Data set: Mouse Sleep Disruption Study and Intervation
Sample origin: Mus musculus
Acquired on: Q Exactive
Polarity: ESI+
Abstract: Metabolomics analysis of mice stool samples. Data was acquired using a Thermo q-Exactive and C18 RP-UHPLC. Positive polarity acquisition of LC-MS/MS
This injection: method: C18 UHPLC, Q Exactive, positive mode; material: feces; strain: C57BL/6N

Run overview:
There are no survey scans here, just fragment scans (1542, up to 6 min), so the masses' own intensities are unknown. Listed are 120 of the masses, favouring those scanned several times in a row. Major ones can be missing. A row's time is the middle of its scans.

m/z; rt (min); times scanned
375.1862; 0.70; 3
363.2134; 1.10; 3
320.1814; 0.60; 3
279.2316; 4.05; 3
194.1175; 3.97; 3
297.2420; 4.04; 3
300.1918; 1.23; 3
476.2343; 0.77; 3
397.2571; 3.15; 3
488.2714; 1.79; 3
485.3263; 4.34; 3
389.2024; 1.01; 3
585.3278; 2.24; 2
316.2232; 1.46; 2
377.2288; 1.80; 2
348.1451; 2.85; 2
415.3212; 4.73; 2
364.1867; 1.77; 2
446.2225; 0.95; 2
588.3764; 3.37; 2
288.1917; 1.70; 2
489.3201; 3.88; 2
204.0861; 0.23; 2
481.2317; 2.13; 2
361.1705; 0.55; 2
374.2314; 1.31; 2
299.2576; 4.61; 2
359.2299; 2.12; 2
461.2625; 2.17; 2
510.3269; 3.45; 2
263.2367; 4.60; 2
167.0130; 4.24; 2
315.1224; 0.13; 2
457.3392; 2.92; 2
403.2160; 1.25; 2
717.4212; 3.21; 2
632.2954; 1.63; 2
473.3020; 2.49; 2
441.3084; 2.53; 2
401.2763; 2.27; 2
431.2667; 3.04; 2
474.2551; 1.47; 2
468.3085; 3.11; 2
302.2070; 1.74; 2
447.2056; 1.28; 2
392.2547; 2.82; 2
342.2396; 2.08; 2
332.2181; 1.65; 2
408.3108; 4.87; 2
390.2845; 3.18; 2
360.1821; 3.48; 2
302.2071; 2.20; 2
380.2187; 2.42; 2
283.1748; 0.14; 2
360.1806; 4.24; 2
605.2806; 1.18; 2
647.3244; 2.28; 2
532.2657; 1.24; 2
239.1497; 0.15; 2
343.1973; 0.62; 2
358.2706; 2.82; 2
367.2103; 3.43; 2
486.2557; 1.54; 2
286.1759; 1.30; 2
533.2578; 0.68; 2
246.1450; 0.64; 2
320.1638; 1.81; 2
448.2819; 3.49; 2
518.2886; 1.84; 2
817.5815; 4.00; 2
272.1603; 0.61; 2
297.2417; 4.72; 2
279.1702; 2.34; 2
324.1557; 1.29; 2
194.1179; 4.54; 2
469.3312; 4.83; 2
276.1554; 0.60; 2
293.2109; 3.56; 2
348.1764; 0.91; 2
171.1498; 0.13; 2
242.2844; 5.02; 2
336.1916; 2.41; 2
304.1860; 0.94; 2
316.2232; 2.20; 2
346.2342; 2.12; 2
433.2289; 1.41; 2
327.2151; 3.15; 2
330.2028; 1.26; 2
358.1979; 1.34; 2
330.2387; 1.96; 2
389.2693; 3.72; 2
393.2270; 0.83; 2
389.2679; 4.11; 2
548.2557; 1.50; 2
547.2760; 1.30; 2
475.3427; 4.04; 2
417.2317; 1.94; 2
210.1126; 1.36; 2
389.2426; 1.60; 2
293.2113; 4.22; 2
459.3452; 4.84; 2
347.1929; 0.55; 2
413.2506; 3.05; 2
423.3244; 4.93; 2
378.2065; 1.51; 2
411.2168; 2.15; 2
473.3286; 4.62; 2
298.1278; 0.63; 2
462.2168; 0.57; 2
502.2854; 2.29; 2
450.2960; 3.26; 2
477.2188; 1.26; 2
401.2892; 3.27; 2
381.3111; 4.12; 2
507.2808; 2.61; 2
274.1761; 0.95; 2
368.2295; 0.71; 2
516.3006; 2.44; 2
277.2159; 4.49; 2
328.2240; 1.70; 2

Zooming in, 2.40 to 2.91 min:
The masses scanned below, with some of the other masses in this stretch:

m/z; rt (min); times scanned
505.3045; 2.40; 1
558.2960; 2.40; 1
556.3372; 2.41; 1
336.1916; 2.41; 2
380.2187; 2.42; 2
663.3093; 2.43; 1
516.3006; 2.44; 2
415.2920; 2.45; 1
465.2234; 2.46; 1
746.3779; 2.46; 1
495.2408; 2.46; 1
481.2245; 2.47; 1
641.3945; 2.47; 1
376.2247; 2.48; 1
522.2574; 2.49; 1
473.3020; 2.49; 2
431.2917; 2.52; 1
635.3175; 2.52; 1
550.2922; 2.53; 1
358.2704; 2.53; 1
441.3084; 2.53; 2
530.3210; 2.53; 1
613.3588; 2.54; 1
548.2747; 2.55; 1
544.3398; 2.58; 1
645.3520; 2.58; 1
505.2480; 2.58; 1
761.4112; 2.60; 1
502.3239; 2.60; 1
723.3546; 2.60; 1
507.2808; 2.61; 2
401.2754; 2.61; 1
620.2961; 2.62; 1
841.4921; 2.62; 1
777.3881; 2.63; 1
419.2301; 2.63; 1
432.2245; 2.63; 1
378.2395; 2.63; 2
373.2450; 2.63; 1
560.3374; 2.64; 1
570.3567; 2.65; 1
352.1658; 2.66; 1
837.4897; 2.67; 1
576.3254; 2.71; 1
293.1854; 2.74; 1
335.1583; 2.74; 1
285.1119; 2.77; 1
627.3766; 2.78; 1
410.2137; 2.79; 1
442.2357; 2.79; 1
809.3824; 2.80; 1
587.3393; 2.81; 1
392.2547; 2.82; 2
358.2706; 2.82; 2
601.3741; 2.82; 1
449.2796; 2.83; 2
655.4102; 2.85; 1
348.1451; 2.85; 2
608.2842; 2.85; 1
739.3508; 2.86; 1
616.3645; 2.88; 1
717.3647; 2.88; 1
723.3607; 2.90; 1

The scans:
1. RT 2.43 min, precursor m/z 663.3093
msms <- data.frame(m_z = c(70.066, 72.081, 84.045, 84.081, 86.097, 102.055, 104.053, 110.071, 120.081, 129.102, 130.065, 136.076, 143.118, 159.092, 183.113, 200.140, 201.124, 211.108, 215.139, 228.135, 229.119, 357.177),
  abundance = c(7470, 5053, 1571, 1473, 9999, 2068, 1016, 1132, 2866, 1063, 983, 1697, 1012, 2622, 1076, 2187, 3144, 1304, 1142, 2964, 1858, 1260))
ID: Small ions: 159.092 C10H11N2+, 102.055 C4H8NO2+, 86.097 C5H12N+, 72.081 C4H10N+, 70.066 C4H8N+. Commonly read as 159.092 (tryptophan immonium), 86.097 (leucine or isoleucine immonium), 70.066 (proline immonium), though other structures fit. Ranked ion formulas (unconfirmed): C28H47N4O14+, score 0.19. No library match.

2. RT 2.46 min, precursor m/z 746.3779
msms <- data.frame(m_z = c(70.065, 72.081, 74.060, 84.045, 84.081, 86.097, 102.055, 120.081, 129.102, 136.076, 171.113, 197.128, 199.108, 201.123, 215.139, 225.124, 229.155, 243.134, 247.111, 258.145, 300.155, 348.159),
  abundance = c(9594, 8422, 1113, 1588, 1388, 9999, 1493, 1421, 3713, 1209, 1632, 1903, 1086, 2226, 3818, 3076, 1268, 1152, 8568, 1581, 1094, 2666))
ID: Tentative composition C32H56N7O11S+.

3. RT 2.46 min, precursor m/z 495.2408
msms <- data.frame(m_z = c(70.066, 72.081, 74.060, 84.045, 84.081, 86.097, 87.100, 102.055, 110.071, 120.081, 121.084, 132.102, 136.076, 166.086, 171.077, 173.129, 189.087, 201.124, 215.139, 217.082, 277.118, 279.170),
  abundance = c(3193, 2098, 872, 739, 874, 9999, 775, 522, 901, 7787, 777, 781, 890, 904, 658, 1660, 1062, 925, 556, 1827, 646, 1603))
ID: Small ions: 136.076 C8H10NO+, 86.097 C5H12N+, 84.081 C5H10N+, 72.081 C4H10N+, 70.066 C4H8N+. Commonly read as 86.097 (leucine or isoleucine immonium), 70.066 (proline immonium), though other structures fit. Formula: undetermined. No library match.

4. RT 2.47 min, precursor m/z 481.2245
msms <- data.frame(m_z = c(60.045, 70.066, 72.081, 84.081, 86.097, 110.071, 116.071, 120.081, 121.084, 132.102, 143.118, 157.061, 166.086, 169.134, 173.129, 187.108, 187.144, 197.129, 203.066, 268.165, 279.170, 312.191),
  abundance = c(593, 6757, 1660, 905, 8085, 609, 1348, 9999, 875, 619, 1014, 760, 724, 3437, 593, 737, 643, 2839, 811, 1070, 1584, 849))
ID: Small ions: 116.071 C5H10NO2+, 86.097 C5H12N+, 84.081 C5H10N+, 72.081 C4H10N+, 70.066 C4H8N+. Commonly read as 86.097 (leucine or isoleucine immonium), 70.066 (proline immonium), though other structures fit. Formula: undetermined. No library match.

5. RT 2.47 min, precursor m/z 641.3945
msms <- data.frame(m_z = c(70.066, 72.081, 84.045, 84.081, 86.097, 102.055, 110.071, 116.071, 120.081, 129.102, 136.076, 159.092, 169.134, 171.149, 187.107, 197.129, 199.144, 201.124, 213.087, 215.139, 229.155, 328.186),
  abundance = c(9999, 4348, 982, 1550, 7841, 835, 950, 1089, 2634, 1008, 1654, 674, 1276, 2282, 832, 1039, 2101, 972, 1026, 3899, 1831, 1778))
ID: Small ions: 171.149 C9H19N2O+, 86.097 C5H12N+, 84.081 C5H10N+, 72.081 C4H10N+, 70.066 C4H8N+. Commonly read as 86.097 (leucine or isoleucine immonium), 84.081 (lysine or pipecolate immonium), 70.066 (proline immonium), though other structures fit. Formula: undetermined. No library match.

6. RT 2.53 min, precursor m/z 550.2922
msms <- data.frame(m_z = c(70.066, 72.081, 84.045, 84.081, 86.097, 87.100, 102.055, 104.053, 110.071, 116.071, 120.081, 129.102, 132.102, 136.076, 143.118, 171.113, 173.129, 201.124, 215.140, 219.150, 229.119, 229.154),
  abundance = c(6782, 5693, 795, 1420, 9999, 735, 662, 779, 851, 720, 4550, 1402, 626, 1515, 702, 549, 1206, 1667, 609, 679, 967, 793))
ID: Small ions: 86.097 C5H12N+, 84.081 C5H10N+, 84.045 C4H6NO+, 72.081 C4H10N+, 70.066 C4H8N+. Commonly read as 86.097 (leucine or isoleucine immonium), 70.066 (proline immonium), though other structures fit. Formula: undetermined. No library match.

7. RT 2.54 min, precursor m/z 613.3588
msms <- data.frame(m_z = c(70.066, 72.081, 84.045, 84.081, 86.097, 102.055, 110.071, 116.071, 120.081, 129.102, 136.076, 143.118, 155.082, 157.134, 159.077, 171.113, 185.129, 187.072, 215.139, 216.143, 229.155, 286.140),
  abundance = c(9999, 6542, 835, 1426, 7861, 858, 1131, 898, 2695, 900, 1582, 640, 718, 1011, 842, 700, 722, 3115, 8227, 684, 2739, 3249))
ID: Tentative composition C28H49N6O9+. This scan alone may not settle the call.

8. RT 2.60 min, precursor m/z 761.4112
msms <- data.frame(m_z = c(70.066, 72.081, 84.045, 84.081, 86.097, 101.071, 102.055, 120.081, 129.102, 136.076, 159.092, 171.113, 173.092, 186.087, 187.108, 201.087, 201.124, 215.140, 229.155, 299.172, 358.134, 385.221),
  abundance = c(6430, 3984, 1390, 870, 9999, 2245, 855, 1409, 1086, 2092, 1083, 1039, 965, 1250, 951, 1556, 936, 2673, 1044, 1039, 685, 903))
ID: Small ions: 136.076 C8H10NO+, 101.071 C4H9N2O+, 86.097 C5H12N+, 72.081 C4H10N+, 70.066 C4H8N+. Commonly read as 136.076 (tyrosine immonium), 86.097 (leucine or isoleucine immonium), 70.066 (proline immonium), though other structures fit. Formula: undetermined. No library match.

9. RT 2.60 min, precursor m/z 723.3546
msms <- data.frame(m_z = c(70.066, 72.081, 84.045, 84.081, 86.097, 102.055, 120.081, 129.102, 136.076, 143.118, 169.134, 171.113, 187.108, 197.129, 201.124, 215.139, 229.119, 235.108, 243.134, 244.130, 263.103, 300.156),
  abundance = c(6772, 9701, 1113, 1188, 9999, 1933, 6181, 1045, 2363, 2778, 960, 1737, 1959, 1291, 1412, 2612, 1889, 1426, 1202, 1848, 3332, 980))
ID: Tentative composition C33H51N6O12+.

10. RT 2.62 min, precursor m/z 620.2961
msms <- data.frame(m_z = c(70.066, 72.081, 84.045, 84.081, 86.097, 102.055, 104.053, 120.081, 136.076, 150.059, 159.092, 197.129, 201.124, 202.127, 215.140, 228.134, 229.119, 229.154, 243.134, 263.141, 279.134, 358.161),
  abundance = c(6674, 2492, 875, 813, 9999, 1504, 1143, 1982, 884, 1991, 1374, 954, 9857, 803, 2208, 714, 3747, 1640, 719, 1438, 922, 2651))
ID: Small ions: 159.092 C10H11N2+, 102.055 C4H8NO2+, 86.097 C5H12N+, 72.081 C4H10N+, 70.066 C4H8N+. Commonly read as 86.097 (leucine or isoleucine immonium), 70.066 (proline immonium), though other structures fit. Formula: undetermined. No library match.

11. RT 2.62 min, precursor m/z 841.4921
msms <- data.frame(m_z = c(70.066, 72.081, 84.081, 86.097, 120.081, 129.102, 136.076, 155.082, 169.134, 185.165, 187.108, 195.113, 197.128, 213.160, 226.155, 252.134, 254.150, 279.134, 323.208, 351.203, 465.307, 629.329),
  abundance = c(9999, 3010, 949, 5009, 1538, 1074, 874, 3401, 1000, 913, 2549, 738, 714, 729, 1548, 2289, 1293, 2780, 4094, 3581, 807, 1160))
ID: Small ions: 155.082 C7H11N2O2+, 86.097 C5H12N+, 84.081 C5H10N+, 72.081 C4H10N+, 70.066 C4H8N+. Commonly read as 86.097 (leucine or isoleucine immonium), 70.066 (proline immonium), though other structures fit. Formula: undetermined. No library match.

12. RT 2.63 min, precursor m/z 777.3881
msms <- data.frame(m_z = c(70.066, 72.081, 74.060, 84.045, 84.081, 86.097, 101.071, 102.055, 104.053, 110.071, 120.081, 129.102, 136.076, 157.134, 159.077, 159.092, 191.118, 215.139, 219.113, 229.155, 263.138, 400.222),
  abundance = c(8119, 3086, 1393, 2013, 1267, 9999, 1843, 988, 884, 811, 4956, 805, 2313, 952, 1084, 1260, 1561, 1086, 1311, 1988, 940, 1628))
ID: Small ions: 101.071 C4H9N2O+, 86.097 C5H12N+, 84.045 C4H6NO+, 72.081 C4H10N+, 70.066 C4H8N+. Commonly read as 86.097 (leucine or isoleucine immonium), 84.045 (glutamate or glutamine fragment), 70.066 (proline immonium), though other structures fit. Formula: undetermined. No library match.

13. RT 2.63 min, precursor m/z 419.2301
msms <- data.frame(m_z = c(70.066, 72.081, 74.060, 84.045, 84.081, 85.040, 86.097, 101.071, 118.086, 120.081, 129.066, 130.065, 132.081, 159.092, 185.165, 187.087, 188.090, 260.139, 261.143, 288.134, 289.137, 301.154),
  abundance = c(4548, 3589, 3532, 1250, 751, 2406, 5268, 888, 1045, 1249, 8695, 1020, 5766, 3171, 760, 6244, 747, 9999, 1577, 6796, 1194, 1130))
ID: [M+H]+ of C21H30N4O5; a weak lead is CCC(C)C(NC(=O)C(Cc1c[nH]c2ccccc12)NC(=O)C(N)C(C)O)C(=O)O or something close to it. Class: Polypeptides.

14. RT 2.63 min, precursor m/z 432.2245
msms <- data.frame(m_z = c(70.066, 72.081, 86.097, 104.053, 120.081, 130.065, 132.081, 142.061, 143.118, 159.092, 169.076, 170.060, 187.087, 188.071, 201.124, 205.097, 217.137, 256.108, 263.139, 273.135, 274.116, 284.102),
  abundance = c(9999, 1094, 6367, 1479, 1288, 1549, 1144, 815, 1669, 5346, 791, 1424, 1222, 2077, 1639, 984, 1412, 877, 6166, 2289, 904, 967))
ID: [M+H]+ of C21H29N5O5; a weak lead is CCC(C)C(NC(=O)C(CC(N)=O)NC(=O)C(N)Cc1c[nH]c2ccccc12)C(=O)O or something close to it. Class: Polypeptides.

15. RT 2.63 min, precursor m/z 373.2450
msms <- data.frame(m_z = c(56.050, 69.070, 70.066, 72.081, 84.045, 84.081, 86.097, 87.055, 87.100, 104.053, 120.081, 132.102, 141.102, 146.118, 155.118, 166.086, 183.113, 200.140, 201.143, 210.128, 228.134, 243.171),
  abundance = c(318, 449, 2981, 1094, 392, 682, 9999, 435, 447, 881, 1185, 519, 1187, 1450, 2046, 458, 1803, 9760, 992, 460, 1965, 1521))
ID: Tentative composition C17H33N4O5+.

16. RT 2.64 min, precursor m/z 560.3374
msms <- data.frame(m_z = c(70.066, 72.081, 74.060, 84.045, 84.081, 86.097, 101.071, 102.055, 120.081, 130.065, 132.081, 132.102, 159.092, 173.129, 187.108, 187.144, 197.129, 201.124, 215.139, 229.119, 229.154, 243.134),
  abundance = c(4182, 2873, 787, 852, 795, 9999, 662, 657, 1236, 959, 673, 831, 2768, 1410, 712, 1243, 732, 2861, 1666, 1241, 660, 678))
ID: Tentative composition C24H46N7O8+. The call may need more than this one scan.

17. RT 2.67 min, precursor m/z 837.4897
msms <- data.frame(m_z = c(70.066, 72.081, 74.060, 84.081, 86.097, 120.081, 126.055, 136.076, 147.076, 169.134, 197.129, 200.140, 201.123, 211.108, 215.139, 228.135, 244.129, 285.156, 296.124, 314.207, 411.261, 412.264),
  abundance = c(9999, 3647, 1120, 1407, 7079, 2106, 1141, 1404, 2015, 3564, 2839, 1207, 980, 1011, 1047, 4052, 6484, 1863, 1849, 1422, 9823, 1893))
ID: Small ions: 147.076 C5H11N2O3+, 86.097 C5H12N+, 84.081 C5H10N+, 72.081 C4H10N+, 70.066 C4H8N+. Commonly read as 86.097 (leucine or isoleucine immonium), 70.066 (proline immonium), though other structures fit. Formula: undetermined. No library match.

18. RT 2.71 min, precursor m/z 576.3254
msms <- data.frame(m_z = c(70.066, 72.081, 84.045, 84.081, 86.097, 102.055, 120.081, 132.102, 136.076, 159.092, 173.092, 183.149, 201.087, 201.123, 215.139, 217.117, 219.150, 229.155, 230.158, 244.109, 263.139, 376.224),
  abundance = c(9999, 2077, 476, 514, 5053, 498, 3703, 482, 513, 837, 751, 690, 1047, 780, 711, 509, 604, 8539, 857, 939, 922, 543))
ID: Small ions: 173.092 C7H13N2O3+, 159.092 C10H11N2+, 86.097 C5H12N+, 72.081 C4H10N+, 70.066 C4H8N+. Commonly read as 86.097 (leucine or isoleucine immonium), 70.066 (proline immonium), though other structures fit. Ranked ion formulas (unconfirmed): C25H46N5O10+, score 0.15. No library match.

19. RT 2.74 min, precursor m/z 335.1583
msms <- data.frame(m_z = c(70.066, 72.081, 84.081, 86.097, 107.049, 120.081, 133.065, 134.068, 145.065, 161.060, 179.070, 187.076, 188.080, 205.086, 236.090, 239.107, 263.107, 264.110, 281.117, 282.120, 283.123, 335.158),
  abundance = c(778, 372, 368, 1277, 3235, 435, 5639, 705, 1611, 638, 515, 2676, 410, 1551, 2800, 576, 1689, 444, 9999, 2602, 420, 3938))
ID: Likely formula C15H24N2O5 ([M+Na]+, ion C15H24N2NaO5+). Class: Carboxylic acids and derivatives. Another ion of the same compound would help confirm this.

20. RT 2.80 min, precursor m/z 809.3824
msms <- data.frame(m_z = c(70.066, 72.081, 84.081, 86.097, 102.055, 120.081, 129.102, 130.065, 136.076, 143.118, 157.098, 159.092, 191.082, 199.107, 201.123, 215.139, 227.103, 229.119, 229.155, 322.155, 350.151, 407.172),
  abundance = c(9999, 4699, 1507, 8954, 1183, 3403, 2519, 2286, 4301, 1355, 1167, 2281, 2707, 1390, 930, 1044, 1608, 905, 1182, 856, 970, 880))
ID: Small ions: 136.076 C8H10NO+, 130.065 C9H8N+, 86.097 C5H12N+, 72.081 C4H10N+, 70.066 C4H8N+. Commonly read as 136.076 (tyrosine immonium), 130.065 (indole methylene), 86.097 (leucine or isoleucine immonium), though other structures fit. Formula: undetermined. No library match.

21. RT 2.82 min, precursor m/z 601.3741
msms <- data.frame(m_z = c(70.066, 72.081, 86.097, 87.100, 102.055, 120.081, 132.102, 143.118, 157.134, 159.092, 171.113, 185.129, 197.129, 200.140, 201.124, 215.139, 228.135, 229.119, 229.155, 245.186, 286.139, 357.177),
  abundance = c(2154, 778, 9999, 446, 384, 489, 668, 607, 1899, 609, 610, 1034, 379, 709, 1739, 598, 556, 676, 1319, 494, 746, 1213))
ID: Small ions: 159.092 C10H11N2+, 157.134 C8H17N2O+, 86.097 C5H12N+, 72.081 C4H10N+, 70.066 C4H8N+. Commonly read as 86.097 (leucine or isoleucine immonium), 70.066 (proline immonium), though other structures fit. Formula: undetermined. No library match.

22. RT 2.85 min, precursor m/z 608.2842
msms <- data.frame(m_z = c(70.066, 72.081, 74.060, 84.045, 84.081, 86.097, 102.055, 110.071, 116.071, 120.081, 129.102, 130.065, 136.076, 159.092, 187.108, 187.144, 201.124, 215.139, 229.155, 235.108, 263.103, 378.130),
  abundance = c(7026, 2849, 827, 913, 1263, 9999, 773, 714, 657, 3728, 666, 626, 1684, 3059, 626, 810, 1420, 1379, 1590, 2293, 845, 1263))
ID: Small ions: 159.092 C10H11N2+, 136.076 C8H10NO+, 86.097 C5H12N+, 72.081 C4H10N+, 70.066 C4H8N+. Commonly read as 159.092 (tryptophan immonium), 136.076 (tyrosine immonium), 86.097 (leucine or isoleucine immonium), though other structures fit. Formula: undetermined. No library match.

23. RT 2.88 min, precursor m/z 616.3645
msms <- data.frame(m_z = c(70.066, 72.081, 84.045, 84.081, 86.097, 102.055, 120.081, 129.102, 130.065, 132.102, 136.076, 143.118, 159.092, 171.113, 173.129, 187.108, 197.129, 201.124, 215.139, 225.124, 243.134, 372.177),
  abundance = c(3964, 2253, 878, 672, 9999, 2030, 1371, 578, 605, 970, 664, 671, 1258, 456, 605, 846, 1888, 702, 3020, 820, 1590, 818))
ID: Small ions: 159.092 C10H11N2+, 102.055 C4H8NO2+, 86.097 C5H12N+, 72.081 C4H10N+, 70.066 C4H8N+. Commonly read as 86.097 (leucine or isoleucine immonium), 70.066 (proline immonium), though other structures fit. Formula: undetermined. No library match.

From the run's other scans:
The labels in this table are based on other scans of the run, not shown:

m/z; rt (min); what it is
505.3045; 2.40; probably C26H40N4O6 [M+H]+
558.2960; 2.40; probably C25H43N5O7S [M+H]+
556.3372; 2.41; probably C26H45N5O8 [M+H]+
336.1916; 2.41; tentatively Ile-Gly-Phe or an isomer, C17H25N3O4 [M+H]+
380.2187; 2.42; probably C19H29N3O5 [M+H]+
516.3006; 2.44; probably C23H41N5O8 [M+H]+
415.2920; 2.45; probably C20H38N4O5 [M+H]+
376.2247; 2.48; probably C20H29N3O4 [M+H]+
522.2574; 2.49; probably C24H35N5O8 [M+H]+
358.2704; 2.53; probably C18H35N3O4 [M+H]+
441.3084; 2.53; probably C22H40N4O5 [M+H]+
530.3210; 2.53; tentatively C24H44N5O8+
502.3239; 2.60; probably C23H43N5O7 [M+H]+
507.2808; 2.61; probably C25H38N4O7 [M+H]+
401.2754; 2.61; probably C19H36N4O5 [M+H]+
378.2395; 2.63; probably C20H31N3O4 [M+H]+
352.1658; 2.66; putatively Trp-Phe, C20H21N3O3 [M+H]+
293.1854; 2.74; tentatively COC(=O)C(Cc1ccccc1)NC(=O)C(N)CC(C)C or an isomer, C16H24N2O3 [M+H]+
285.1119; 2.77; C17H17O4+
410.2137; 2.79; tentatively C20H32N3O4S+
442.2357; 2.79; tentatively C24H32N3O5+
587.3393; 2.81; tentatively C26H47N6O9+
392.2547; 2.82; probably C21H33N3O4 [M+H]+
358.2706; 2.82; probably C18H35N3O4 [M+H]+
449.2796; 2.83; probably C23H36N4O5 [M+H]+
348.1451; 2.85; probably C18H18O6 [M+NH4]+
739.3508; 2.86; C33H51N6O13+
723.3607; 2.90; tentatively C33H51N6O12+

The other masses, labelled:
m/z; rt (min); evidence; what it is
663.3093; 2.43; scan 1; unassigned
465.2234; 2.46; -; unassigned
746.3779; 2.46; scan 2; tentatively C32H56N7O11S+
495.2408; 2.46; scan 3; unassigned
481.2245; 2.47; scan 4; unassigned
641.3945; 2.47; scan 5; unassigned
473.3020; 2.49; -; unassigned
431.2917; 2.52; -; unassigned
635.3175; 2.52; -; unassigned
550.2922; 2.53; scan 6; unassigned
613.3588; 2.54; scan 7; tentatively C28H49N6O9+
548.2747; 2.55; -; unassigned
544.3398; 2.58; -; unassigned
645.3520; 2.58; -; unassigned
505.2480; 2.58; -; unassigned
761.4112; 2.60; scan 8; unassigned
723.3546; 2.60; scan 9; tentatively C33H51N6O12+
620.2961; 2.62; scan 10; unassigned
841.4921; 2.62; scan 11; unassigned
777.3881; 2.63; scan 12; unassigned
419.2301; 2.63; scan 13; tentatively CCC(C)C(NC(=O)C(Cc1c[nH]c2ccccc12)NC(=O)C(N)C(C)O)C(=O)O or an isomer, C21H30N4O5 [M+H]+
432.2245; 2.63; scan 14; tentatively CCC(C)C(NC(=O)C(CC(N)=O)NC(=O)C(N)Cc1c[nH]c2ccccc12)C(=O)O or an isomer, C21H29N5O5 [M+H]+
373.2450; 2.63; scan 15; tentatively C17H33N4O5+
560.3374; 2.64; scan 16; tentatively C24H46N7O8+
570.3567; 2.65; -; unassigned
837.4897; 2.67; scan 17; unassigned
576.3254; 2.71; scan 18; unassigned
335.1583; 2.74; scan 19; probably C15H24N2O5 [M+Na]+
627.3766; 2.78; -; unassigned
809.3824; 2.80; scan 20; unassigned
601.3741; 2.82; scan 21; unassigned
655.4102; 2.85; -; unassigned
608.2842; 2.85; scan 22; unassigned
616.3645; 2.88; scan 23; unassigned
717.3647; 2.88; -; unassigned